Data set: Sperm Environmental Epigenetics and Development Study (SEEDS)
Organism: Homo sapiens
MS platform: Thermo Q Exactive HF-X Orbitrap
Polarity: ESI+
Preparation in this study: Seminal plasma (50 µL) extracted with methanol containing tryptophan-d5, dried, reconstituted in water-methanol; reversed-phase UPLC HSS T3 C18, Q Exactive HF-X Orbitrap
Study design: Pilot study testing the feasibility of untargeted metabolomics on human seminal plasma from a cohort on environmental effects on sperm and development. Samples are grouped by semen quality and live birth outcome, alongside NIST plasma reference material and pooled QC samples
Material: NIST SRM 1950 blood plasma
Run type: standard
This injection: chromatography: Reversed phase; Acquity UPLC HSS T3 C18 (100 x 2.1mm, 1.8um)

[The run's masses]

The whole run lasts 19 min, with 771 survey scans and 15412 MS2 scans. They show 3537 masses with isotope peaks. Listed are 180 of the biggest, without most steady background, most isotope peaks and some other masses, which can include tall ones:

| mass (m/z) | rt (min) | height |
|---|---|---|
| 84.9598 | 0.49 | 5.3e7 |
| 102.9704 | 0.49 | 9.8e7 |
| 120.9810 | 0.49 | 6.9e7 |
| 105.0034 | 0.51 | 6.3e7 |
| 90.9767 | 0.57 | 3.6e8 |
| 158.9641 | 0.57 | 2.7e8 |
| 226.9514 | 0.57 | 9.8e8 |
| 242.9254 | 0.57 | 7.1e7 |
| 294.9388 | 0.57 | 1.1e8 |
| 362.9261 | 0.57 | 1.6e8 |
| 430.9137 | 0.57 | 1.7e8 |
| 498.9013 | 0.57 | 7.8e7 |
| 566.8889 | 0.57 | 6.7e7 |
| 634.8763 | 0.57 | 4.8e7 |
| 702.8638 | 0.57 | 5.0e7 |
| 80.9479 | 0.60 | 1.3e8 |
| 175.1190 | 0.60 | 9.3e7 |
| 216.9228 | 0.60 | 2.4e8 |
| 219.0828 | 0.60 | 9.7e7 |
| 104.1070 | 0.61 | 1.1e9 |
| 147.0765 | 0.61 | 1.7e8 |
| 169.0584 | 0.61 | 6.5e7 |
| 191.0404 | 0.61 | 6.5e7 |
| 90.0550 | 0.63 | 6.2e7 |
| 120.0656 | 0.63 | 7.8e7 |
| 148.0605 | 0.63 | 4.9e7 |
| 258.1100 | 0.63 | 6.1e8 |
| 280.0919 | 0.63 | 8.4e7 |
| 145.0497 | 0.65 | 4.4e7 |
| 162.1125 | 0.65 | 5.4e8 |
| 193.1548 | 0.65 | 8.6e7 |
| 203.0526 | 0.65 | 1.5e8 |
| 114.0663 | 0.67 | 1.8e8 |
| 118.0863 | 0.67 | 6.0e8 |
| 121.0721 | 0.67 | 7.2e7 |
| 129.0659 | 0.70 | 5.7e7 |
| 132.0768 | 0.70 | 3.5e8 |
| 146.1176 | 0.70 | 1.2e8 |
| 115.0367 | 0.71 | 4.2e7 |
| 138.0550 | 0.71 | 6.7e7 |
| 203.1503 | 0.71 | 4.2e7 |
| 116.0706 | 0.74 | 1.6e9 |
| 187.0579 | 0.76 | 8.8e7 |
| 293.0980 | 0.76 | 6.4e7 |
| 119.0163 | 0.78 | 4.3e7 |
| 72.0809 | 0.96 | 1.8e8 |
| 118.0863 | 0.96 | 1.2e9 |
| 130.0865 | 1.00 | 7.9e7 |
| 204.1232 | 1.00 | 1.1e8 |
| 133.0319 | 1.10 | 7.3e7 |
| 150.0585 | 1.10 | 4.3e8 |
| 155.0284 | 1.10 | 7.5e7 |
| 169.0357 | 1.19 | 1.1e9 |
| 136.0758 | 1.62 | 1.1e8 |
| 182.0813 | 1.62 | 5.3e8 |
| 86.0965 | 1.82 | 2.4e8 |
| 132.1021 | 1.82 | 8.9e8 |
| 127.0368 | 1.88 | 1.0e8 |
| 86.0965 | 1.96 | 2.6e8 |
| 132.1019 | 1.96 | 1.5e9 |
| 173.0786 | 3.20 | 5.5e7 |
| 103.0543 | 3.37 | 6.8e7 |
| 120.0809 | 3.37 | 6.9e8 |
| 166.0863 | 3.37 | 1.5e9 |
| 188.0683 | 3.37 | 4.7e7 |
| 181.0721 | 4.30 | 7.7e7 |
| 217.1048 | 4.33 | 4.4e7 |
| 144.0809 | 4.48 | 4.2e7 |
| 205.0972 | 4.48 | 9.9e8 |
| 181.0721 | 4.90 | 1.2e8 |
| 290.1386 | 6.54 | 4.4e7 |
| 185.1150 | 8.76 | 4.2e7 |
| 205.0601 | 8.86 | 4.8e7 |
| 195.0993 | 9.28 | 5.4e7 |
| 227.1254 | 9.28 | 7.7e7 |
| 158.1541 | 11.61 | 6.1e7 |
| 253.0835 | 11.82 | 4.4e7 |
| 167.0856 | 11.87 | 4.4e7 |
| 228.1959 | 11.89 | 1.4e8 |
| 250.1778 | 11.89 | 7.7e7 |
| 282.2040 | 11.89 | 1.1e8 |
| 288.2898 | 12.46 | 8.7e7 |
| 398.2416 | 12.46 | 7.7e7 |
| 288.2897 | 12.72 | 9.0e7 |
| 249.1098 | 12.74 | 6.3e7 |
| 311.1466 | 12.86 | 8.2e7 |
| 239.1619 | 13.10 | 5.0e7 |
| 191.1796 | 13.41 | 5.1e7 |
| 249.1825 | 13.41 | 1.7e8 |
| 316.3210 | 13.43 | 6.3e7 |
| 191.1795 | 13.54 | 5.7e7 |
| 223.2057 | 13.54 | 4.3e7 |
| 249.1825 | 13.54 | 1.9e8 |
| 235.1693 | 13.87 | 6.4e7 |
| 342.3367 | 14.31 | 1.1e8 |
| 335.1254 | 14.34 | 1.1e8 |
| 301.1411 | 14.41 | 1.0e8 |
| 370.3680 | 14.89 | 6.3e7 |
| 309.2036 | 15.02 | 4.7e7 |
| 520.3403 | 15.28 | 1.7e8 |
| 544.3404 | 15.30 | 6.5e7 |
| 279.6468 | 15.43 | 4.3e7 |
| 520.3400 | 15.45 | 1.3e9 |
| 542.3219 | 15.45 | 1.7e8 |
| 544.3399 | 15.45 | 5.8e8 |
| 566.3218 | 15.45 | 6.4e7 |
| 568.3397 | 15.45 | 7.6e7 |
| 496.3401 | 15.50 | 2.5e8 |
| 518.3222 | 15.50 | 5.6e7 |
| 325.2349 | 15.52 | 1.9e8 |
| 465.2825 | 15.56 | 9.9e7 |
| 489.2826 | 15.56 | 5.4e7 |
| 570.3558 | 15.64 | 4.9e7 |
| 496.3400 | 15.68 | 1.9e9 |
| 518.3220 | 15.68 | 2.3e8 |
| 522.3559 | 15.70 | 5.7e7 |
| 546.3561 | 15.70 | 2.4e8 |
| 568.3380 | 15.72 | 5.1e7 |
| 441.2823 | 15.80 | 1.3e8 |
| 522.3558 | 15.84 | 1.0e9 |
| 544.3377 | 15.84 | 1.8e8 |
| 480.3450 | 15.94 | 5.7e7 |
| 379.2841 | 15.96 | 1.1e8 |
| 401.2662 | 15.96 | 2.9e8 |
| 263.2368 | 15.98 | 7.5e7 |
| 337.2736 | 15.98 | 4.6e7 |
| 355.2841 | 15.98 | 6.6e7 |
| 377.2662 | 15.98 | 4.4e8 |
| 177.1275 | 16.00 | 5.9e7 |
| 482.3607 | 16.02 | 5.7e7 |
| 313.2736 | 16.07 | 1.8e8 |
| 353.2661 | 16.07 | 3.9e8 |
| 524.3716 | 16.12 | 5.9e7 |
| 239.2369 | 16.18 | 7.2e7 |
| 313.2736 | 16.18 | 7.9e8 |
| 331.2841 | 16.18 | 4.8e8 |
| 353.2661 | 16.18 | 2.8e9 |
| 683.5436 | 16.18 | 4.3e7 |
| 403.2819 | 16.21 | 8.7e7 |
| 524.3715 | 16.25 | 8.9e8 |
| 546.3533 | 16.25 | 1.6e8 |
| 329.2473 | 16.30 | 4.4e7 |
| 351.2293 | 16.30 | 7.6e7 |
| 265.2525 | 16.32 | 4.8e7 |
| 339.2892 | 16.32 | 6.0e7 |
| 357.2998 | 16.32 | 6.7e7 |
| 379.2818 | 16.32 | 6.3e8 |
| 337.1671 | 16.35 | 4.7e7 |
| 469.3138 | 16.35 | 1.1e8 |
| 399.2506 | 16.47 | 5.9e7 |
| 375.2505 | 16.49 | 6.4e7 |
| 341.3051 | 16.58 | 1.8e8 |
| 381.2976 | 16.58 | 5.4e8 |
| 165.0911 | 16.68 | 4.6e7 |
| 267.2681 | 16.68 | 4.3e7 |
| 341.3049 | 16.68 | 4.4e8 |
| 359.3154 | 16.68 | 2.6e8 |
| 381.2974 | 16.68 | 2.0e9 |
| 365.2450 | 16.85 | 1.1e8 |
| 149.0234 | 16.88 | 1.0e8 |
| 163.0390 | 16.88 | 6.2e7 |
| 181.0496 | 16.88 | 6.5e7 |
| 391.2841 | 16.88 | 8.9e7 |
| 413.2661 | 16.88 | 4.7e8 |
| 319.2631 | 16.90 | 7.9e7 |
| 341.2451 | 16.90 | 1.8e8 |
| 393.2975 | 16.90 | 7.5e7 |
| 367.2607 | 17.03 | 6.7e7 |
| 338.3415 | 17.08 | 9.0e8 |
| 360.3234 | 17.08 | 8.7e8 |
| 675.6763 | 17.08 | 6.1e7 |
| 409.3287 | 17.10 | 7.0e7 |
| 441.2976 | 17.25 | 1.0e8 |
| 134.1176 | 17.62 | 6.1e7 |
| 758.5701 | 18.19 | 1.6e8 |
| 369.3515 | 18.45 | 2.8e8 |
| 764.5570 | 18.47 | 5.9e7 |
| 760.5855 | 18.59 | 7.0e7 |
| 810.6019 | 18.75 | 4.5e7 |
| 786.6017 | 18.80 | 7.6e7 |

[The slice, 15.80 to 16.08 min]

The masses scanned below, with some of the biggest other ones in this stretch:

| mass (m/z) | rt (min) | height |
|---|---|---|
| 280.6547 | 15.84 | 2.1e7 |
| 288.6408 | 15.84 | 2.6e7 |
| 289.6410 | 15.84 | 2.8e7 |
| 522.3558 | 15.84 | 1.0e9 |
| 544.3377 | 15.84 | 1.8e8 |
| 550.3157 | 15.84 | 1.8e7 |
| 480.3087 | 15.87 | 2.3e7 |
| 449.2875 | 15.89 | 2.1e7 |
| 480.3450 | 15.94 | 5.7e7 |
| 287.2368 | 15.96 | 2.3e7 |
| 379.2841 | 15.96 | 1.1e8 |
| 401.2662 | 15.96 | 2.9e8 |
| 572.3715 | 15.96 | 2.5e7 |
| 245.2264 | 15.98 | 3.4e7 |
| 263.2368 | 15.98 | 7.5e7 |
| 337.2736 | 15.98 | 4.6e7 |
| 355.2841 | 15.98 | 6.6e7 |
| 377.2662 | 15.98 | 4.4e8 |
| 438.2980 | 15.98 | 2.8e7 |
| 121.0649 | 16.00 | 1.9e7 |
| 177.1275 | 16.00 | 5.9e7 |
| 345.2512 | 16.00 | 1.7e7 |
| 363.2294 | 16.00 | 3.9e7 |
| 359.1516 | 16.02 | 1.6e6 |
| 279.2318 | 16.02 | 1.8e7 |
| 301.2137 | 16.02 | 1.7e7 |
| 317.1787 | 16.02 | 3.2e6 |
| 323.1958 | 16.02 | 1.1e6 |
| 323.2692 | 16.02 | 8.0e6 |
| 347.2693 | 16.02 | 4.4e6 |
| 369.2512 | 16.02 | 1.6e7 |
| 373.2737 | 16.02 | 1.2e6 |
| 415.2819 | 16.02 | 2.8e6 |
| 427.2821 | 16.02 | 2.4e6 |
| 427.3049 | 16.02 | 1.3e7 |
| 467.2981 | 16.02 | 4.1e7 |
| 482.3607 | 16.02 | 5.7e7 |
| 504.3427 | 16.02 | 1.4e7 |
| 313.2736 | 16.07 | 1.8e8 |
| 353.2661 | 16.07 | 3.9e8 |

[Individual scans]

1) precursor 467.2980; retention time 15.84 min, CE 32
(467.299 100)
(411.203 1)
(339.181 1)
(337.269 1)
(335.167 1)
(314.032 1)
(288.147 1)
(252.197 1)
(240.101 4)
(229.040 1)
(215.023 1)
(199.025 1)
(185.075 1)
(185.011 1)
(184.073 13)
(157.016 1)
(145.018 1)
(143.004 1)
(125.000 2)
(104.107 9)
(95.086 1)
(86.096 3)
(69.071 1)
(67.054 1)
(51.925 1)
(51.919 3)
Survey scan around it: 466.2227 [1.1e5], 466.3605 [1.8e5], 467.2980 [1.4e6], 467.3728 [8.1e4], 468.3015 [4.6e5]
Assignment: By mass alone: 104.107 C5H14NO+, 86.096 C5H12N+. Commonly read as 104.107 (choline), though other structures fit. Formula: undetermined. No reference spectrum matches.

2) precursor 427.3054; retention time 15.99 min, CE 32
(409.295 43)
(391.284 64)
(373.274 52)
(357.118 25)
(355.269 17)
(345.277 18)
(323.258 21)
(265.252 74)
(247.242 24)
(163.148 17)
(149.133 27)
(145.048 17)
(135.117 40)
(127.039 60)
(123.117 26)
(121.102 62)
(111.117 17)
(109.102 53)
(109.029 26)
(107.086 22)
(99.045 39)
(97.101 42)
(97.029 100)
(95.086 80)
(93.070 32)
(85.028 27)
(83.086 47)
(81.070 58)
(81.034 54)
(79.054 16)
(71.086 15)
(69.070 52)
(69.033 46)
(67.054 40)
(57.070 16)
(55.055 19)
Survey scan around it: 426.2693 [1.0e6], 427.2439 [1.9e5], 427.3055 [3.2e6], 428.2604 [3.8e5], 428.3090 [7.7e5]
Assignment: Ion formula probably C24H43O6+.
Annotated peaks:
  55.055 = C4H7+
  57.070 = C4H9+
  67.054 = C5H7+
  69.033 = C4H5O+
  69.070 = C5H9+
  71.086 = C5H11+
  79.054 = C6H7+
  81.034 = C5H5O+
  81.070 = C6H9+
  83.086 = C6H11+
  85.028 = C4H5O2+
  93.070 = C7H9+
  95.086 = C7H11+
  97.029 = C5H5O2+
  97.101 = C7H13+
  99.045 = C5H7O2+
  107.086 = C8H11+
  109.029 = C6H5O2+
  109.102 = C8H13+
  111.117 = C8H15+
  121.102 = C9H13+
  123.117 = C9H15+
  127.039 = C6H7O3+
  135.117 = C10H15+
  149.133 = C11H17+
  163.148 = C12H19+
  247.242 = C18H31+
  323.258 = C20H35O3+
  373.274 = C24H37O3+ loss of 3 H2O
  391.284 = C24H39O4+ loss of 2 H2O
  409.295 = C24H41O5+ loss of H2O

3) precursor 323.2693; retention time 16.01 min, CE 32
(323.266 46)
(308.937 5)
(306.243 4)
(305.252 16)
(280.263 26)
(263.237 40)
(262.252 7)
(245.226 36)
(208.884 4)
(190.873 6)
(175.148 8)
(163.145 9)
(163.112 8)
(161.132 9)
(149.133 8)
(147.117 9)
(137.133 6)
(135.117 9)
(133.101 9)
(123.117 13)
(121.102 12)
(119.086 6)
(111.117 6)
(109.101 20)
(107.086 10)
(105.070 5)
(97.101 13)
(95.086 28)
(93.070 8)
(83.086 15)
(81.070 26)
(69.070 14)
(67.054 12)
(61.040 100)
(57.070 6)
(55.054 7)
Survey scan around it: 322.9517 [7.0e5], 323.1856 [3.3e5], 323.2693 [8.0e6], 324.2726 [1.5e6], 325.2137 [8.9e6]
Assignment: Best formula C19H34N2O2 as [M+H]+; not identified further.
Annotated peaks:
  55.054 = C4H7+
  57.070 = C4H9+
  67.054 = C5H7+
  69.070 = C5H9+
  81.070 = C6H9+
  83.086 = C6H11+
  93.070 = C7H9+
  95.086 = C7H11+
  97.101 = C7H13+
  105.070 = C8H9+
  107.086 = C8H11+
  109.101 = C8H13+
  111.117 = C8H15+
  119.086 = C9H11+
  121.102 = C9H13+
  123.117 = C9H15+
  133.101 = C10H13+
  135.117 = C10H15+
  137.133 = C10H17+
  147.117 = C11H15+
  149.133 = C11H17+
  161.132 = C12H17+
  163.112 = C11H15O+
  163.145 = C7H19N2O2+
  175.148 = C13H19+
  245.226 = C18H29+ loss of CH6N2O2
  262.252 = C18H32N+ loss of CH3NO2
  263.237 = C18H31O+ loss of CH4N2O
  280.263 = C18H34NO+ loss of HNCO
  306.243 = C19H32NO2+ loss of NH3
  323.266 = precursor

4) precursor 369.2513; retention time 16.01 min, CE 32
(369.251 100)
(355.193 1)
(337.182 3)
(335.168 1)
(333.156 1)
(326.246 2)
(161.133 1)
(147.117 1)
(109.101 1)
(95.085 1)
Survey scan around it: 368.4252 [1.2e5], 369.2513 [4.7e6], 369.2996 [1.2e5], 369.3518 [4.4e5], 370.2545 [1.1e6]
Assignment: Ion formula probably C21H34N2NaO2+. This ion alone may not settle the call.

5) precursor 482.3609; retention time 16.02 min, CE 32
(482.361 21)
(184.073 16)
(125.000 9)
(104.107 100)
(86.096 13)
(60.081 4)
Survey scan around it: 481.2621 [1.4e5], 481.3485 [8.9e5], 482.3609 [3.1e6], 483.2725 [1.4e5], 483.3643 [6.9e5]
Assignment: C24H52NO6P, seen as [M+H]+: LPC O-16:0. Belongs to ether lysophosphatidylcholine.
Annotated peaks:
  60.081 = C3H10N+
  86.096 = C5H12N+
  104.107 = C5H14NO+
  125.000 = C2H6O4P+
  184.073 = C5H15NO4P+
  482.361 = precursor

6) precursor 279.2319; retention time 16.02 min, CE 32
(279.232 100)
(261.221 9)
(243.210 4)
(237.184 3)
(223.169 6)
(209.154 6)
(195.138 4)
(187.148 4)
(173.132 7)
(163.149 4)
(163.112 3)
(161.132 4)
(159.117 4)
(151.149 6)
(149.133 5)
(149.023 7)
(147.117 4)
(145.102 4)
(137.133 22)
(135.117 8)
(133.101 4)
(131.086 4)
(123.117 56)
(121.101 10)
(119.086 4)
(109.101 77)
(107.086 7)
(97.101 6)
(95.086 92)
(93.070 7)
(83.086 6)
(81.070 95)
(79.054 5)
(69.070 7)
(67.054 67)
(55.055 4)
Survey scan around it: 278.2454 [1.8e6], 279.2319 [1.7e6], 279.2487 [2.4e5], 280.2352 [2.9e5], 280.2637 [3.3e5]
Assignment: The ion is C18H31O2+. Class: Fatty Acyls.
Annotated peaks:
  55.055 = C4H7+
  67.054 = C5H7+
  69.070 = C5H9+
  79.054 = C6H7+
  81.070 = C6H9+
  83.086 = C6H11+
  93.070 = C7H9+
  95.086 = C7H11+
  97.101 = C7H13+
  107.086 = C8H11+
  109.101 = C8H13+
  119.086 = C9H11+
  121.101 = C9H13+
  123.117 = C9H15+
  131.086 = C10H11+
  133.101 = C10H13+
  135.117 = C10H15+
  137.133 = C10H17+
  147.117 = C11H15+
  149.133 = C11H17+
  151.149 = C11H19+
  161.132 = C12H17+
  195.138 = C12H19O2+ loss of C6H12
  209.154 = C13H21O2+ loss of C5H10
  223.169 = C14H23O2+ loss of C4H8
  243.210 = C18H27+ loss of 2 H2O
  261.221 = C18H29O+ loss of H2O
  279.232 = precursor

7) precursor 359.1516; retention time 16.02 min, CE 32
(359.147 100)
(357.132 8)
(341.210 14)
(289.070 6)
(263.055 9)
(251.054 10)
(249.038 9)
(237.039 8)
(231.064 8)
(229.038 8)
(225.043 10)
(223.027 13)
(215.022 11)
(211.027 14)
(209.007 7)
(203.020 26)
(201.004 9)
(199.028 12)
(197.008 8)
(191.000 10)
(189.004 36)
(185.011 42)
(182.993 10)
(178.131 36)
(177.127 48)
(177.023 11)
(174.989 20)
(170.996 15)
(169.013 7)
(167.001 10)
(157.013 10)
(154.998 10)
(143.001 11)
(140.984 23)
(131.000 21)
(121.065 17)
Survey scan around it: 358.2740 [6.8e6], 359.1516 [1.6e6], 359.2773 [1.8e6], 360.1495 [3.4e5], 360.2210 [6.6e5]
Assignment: Likely metal adduct ion. The spectrum may be mixed.

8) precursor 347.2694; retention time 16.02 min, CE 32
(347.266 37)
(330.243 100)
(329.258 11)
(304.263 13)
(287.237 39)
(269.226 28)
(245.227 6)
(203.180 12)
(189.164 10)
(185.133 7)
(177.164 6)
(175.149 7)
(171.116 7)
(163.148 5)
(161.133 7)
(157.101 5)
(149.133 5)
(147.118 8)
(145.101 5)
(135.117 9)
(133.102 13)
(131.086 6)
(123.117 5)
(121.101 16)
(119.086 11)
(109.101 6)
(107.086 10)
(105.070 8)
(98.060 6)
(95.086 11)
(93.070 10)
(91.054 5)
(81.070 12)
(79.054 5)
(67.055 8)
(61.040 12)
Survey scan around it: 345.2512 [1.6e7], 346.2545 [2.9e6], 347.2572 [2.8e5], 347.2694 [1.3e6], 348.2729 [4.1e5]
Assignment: Likely formula C21H34N2O2 ([M+H]+, ion C21H35N2O2+).
Annotated peaks:
  67.055 = C5H7+
  79.054 = C6H7+
  81.070 = C6H9+
  91.054 = C7H7+
  93.070 = C7H9+
  95.086 = C7H11+
  98.060 = C5H8NO+
  105.070 = C8H9+
  107.086 = C8H11+
  109.101 = C8H13+
  119.086 = C9H11+
  121.101 = C9H13+
  123.117 = C9H15+
  131.086 = C10H11+
  133.102 = C10H13+
  135.117 = C10H15+
  145.101 = C11H13+
  147.118 = C11H15+
  149.133 = C11H17+
  157.101 = C12H13+
  161.133 = C12H17+
  163.148 = C12H19+
  171.116 = C13H15+
  175.149 = C13H19+
  177.164 = C13H21+
  185.133 = C14H17+
  189.164 = C14H21+
  203.180 = C15H23+
  245.227 = C18H29+
  269.226 = C20H29+ loss of CH6N2O2
  287.237 = C20H31O+ loss of CH4N2O
  304.263 = C20H34NO+ loss of HNCO
  329.258 = C21H33N2O+ loss of H2O
  330.243 = C21H32NO2+ loss of NH3
  347.266 = precursor
Structure candidates for C21H34N2O2 [M+H]+, most likely first:
  CCCCCC=CCC=CCC=CCC=CCCCC(=O)NC(N)=O (in silico) (19%)
  something else (81%)

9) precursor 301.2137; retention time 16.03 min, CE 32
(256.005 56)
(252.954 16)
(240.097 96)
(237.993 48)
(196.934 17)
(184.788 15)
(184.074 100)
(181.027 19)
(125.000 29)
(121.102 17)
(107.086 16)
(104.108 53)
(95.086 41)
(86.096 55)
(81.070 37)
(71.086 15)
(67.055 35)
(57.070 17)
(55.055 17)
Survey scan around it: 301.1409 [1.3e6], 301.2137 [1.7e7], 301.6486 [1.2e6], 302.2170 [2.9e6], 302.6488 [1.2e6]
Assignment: Comes out with scan 6, and the two masses fit one molecule, C18H30O2, as [M+H]+ there and [M+Na]+ here. From this scan alone: By mass alone: 107.086 C8H11+, 95.086 C7H11+, 86.096 C5H12N+, 81.070 C6H9+, 71.086 C5H11+, 67.055 C5H7+, 57.070 C4H9+, 55.055 C4H7+. Formula: undetermined. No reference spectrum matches.

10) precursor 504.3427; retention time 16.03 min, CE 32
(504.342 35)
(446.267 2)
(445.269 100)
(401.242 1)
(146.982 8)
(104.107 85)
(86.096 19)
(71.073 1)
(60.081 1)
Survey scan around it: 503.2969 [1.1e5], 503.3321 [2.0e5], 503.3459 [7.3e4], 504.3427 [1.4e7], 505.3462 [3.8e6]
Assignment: Elutes with scan 5, and the two masses fit one molecule, C24H52NO6P, as [M+H]+ there and [M+Na]+ here. Tentatively the lipid LPC O-16:0 (C24H52NO6P, [M+Na]+).
Annotated peaks:
  86.096 = C5H12N+
  104.107 = C5H14NO+
  146.982 = C2H5NaO4P+
  445.269 = C21H43NaO6P+ loss of C3H9N
  504.342 = precursor

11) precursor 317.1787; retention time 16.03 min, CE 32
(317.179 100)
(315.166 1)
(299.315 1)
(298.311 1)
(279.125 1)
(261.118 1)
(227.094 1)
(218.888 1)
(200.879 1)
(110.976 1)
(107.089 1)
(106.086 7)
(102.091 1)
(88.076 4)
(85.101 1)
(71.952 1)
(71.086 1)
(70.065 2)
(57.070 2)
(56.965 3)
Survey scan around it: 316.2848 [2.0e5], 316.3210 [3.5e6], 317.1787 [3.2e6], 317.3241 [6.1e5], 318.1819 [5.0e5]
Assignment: By mass alone: 106.086 C4H12NO2+, 102.091 C5H12NO+, 88.076 C4H10NO+, 85.101 C6H13+, 71.086 C5H11+, 70.065 C4H8N+, 57.070 C4H9+. Commonly read as 70.065 (proline immonium), though other structures fit. Formula: undetermined. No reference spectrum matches.

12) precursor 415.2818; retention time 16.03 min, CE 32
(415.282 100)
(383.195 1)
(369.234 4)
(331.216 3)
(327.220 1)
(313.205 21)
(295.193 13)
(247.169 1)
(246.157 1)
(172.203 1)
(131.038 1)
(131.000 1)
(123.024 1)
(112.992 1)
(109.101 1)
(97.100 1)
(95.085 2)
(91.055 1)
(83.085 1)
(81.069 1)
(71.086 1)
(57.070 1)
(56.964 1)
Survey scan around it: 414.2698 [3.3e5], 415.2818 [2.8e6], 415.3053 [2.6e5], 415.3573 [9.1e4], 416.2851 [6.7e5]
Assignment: The ion is C24H40NaO4+. This scan alone may not settle the call.

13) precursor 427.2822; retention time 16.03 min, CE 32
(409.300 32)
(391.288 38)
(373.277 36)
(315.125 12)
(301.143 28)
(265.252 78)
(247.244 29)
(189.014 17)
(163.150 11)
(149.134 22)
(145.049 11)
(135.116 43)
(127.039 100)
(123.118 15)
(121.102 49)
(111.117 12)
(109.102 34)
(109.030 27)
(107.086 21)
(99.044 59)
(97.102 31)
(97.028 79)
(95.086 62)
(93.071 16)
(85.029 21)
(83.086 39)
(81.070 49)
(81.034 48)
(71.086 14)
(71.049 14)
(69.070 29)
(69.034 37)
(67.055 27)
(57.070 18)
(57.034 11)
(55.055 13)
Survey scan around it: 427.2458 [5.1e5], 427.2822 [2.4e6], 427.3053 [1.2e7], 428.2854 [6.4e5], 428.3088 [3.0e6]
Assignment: By mass alone: 127.039 C6H7O3+, 111.117 C8H15+, 109.102 C8H13+, 99.044 C5H7O2+, 97.102 C7H13+, 97.028 C5H5O2+, 95.086 C7H11+, 85.029 C4H5O2+, 83.086 C6H11+, 81.070 C6H9+, 81.034 C5H5O+, 71.086 C5H11+, 71.049 C4H7O+, 69.070 C5H9+, 69.034 C4H5O+, 67.055 C5H7+, 57.070 C4H9+, 55.055 C4H7+. Tentative formulas, best first: C25H40NaO4+, score 0.20. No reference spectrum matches. The spectrum may be mixed.

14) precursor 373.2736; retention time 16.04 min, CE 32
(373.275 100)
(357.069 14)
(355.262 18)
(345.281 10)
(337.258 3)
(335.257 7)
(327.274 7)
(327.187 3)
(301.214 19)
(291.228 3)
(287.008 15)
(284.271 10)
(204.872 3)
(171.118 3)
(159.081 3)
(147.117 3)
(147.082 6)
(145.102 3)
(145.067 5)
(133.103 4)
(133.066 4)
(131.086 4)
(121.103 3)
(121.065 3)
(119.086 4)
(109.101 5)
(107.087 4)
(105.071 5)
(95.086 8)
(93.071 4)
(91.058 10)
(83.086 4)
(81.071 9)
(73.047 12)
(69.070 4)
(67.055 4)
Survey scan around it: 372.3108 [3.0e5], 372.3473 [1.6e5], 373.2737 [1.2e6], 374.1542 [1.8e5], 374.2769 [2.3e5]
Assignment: Elutes with scan 2, which has this ion among its fragments, so it may be a piece broken off in the ion source. Going by this scan only: The ion is C24H37O3+.

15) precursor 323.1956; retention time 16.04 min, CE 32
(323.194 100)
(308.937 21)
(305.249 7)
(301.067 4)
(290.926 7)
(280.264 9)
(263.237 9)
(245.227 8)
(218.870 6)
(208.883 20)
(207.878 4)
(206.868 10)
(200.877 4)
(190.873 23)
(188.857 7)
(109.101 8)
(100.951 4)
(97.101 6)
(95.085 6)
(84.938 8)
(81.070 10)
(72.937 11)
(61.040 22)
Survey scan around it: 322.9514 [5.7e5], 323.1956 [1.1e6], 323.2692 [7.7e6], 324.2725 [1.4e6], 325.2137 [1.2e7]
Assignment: Appears at about the same time as scan 6, and the two masses fit one molecule, C18H30O2, as [M+H]+ there and [M+2Na-H]+ here. From this scan alone: By mass alone: 109.101 C8H13+, 97.101 C7H13+, 95.085 C7H11+, 81.070 C6H9+. Formula: undetermined. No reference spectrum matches. The spectrum may be mixed.

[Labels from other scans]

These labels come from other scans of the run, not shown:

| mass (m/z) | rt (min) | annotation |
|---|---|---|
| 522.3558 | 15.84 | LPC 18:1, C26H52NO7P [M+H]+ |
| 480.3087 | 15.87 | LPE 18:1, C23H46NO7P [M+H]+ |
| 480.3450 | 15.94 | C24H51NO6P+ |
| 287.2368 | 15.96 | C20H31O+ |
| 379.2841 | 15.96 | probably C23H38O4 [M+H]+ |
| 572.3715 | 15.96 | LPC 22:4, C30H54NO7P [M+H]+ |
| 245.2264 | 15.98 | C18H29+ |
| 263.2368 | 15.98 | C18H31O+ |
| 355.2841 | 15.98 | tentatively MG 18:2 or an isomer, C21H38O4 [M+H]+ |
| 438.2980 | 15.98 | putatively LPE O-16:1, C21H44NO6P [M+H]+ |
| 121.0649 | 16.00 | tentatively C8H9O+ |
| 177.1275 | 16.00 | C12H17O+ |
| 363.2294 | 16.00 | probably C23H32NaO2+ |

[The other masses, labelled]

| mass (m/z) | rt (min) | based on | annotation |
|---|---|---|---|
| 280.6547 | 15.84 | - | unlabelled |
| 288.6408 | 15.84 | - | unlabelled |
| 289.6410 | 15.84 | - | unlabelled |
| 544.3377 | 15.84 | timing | probably [M+Na]+ of the molecule that gives 522.3558 (LPC 18:1) |
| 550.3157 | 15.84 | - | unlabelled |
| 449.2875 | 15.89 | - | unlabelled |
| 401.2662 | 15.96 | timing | probably [M+Na]+ of the molecule that gives 379.2841 (C23H38O4) |
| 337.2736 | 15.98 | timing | probably [M+H-H2O]+ of the molecule that gives 355.2841 (tentatively MG 18:2 or an isomer) |
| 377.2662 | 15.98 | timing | probably [M+Na]+ of the molecule that gives 355.2841 (tentatively MG 18:2 or an isomer) |
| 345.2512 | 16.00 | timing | probably [M+Na]+ of the molecule that gives 323.2692 (C19H34N2O2) |
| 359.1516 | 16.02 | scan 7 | probably a metal adduct ion |
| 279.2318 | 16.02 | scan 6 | C18H31O2+, which with 301.2137 and 323.1958 fits [M+H]+ of C18H30O2 |
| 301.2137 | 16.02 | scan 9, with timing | probably [M+Na]+ of the molecule that gives 279.2318 (C18H30O2) |
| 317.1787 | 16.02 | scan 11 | unlabelled |
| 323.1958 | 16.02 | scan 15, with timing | probably [M+2Na-H]+ of the molecule that gives 279.2318 (C18H30O2) |
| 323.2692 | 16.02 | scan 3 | probably C19H34N2O2 [M+H]+ |
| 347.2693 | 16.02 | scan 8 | probably C21H34N2O2 [M+H]+ |
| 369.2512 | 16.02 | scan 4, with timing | probably [M+Na]+ of the molecule that gives 347.2693 (C21H34N2O2) |
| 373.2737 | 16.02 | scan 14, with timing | C24H37O3+, probably an in-source fragment of the molecule that gives 427.3049 (tentatively C24H43O6+) |
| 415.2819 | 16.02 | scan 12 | probably C24H40NaO4+ |
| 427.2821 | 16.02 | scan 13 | unlabelled |
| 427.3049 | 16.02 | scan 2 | tentatively C24H43O6+ |
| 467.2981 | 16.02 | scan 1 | unlabelled |
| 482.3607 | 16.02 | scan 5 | putatively LPC O-16:0, C24H52NO6P [M+H]+ |
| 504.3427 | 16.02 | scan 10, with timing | probably [M+Na]+ of the molecule that gives 482.3607 (putatively LPC O-16:0) |
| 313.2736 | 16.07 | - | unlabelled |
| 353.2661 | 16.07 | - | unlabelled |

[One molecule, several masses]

- At 15.84 min, 2 masses probably come from one molecule, LPC 18:1 (C26H52NO7P): 522.3558 [M+H]+ and 544.3377 [M+Na]+.
- At 15.96 min, 2 masses probably come from one molecule, C23H38O4: 379.2841 [M+H]+ and 401.2662 [M+Na]+.
- At 15.98 min, 3 masses probably come from one molecule, tentatively MG 18:2 or an isomer (C21H38O4): 355.2841 [M+H]+, 377.2662 [M+Na]+ and 337.2736 [M+H-H2O]+.
- At 16.02 min, 2 masses probably come from one molecule, putatively LPC O-16:0 (C24H52NO6P): 482.3607 [M+H]+ and 504.3427 [M+Na]+.
- At 16.02 min, 2 masses probably come from one molecule, C19H34N2O2: 323.2692 [M+H]+ and 345.2512 [M+Na]+.
- At 16.02 min, 2 masses probably come from one molecule, C21H34N2O2: 347.2693 [M+H]+ and 369.2512 [M+Na]+.
- At 16.02 min, 3 masses probably come from one molecule, C18H30O2: 279.2318 [M+H]+, 301.2137 [M+Na]+ and 323.1958 [M+2Na-H]+.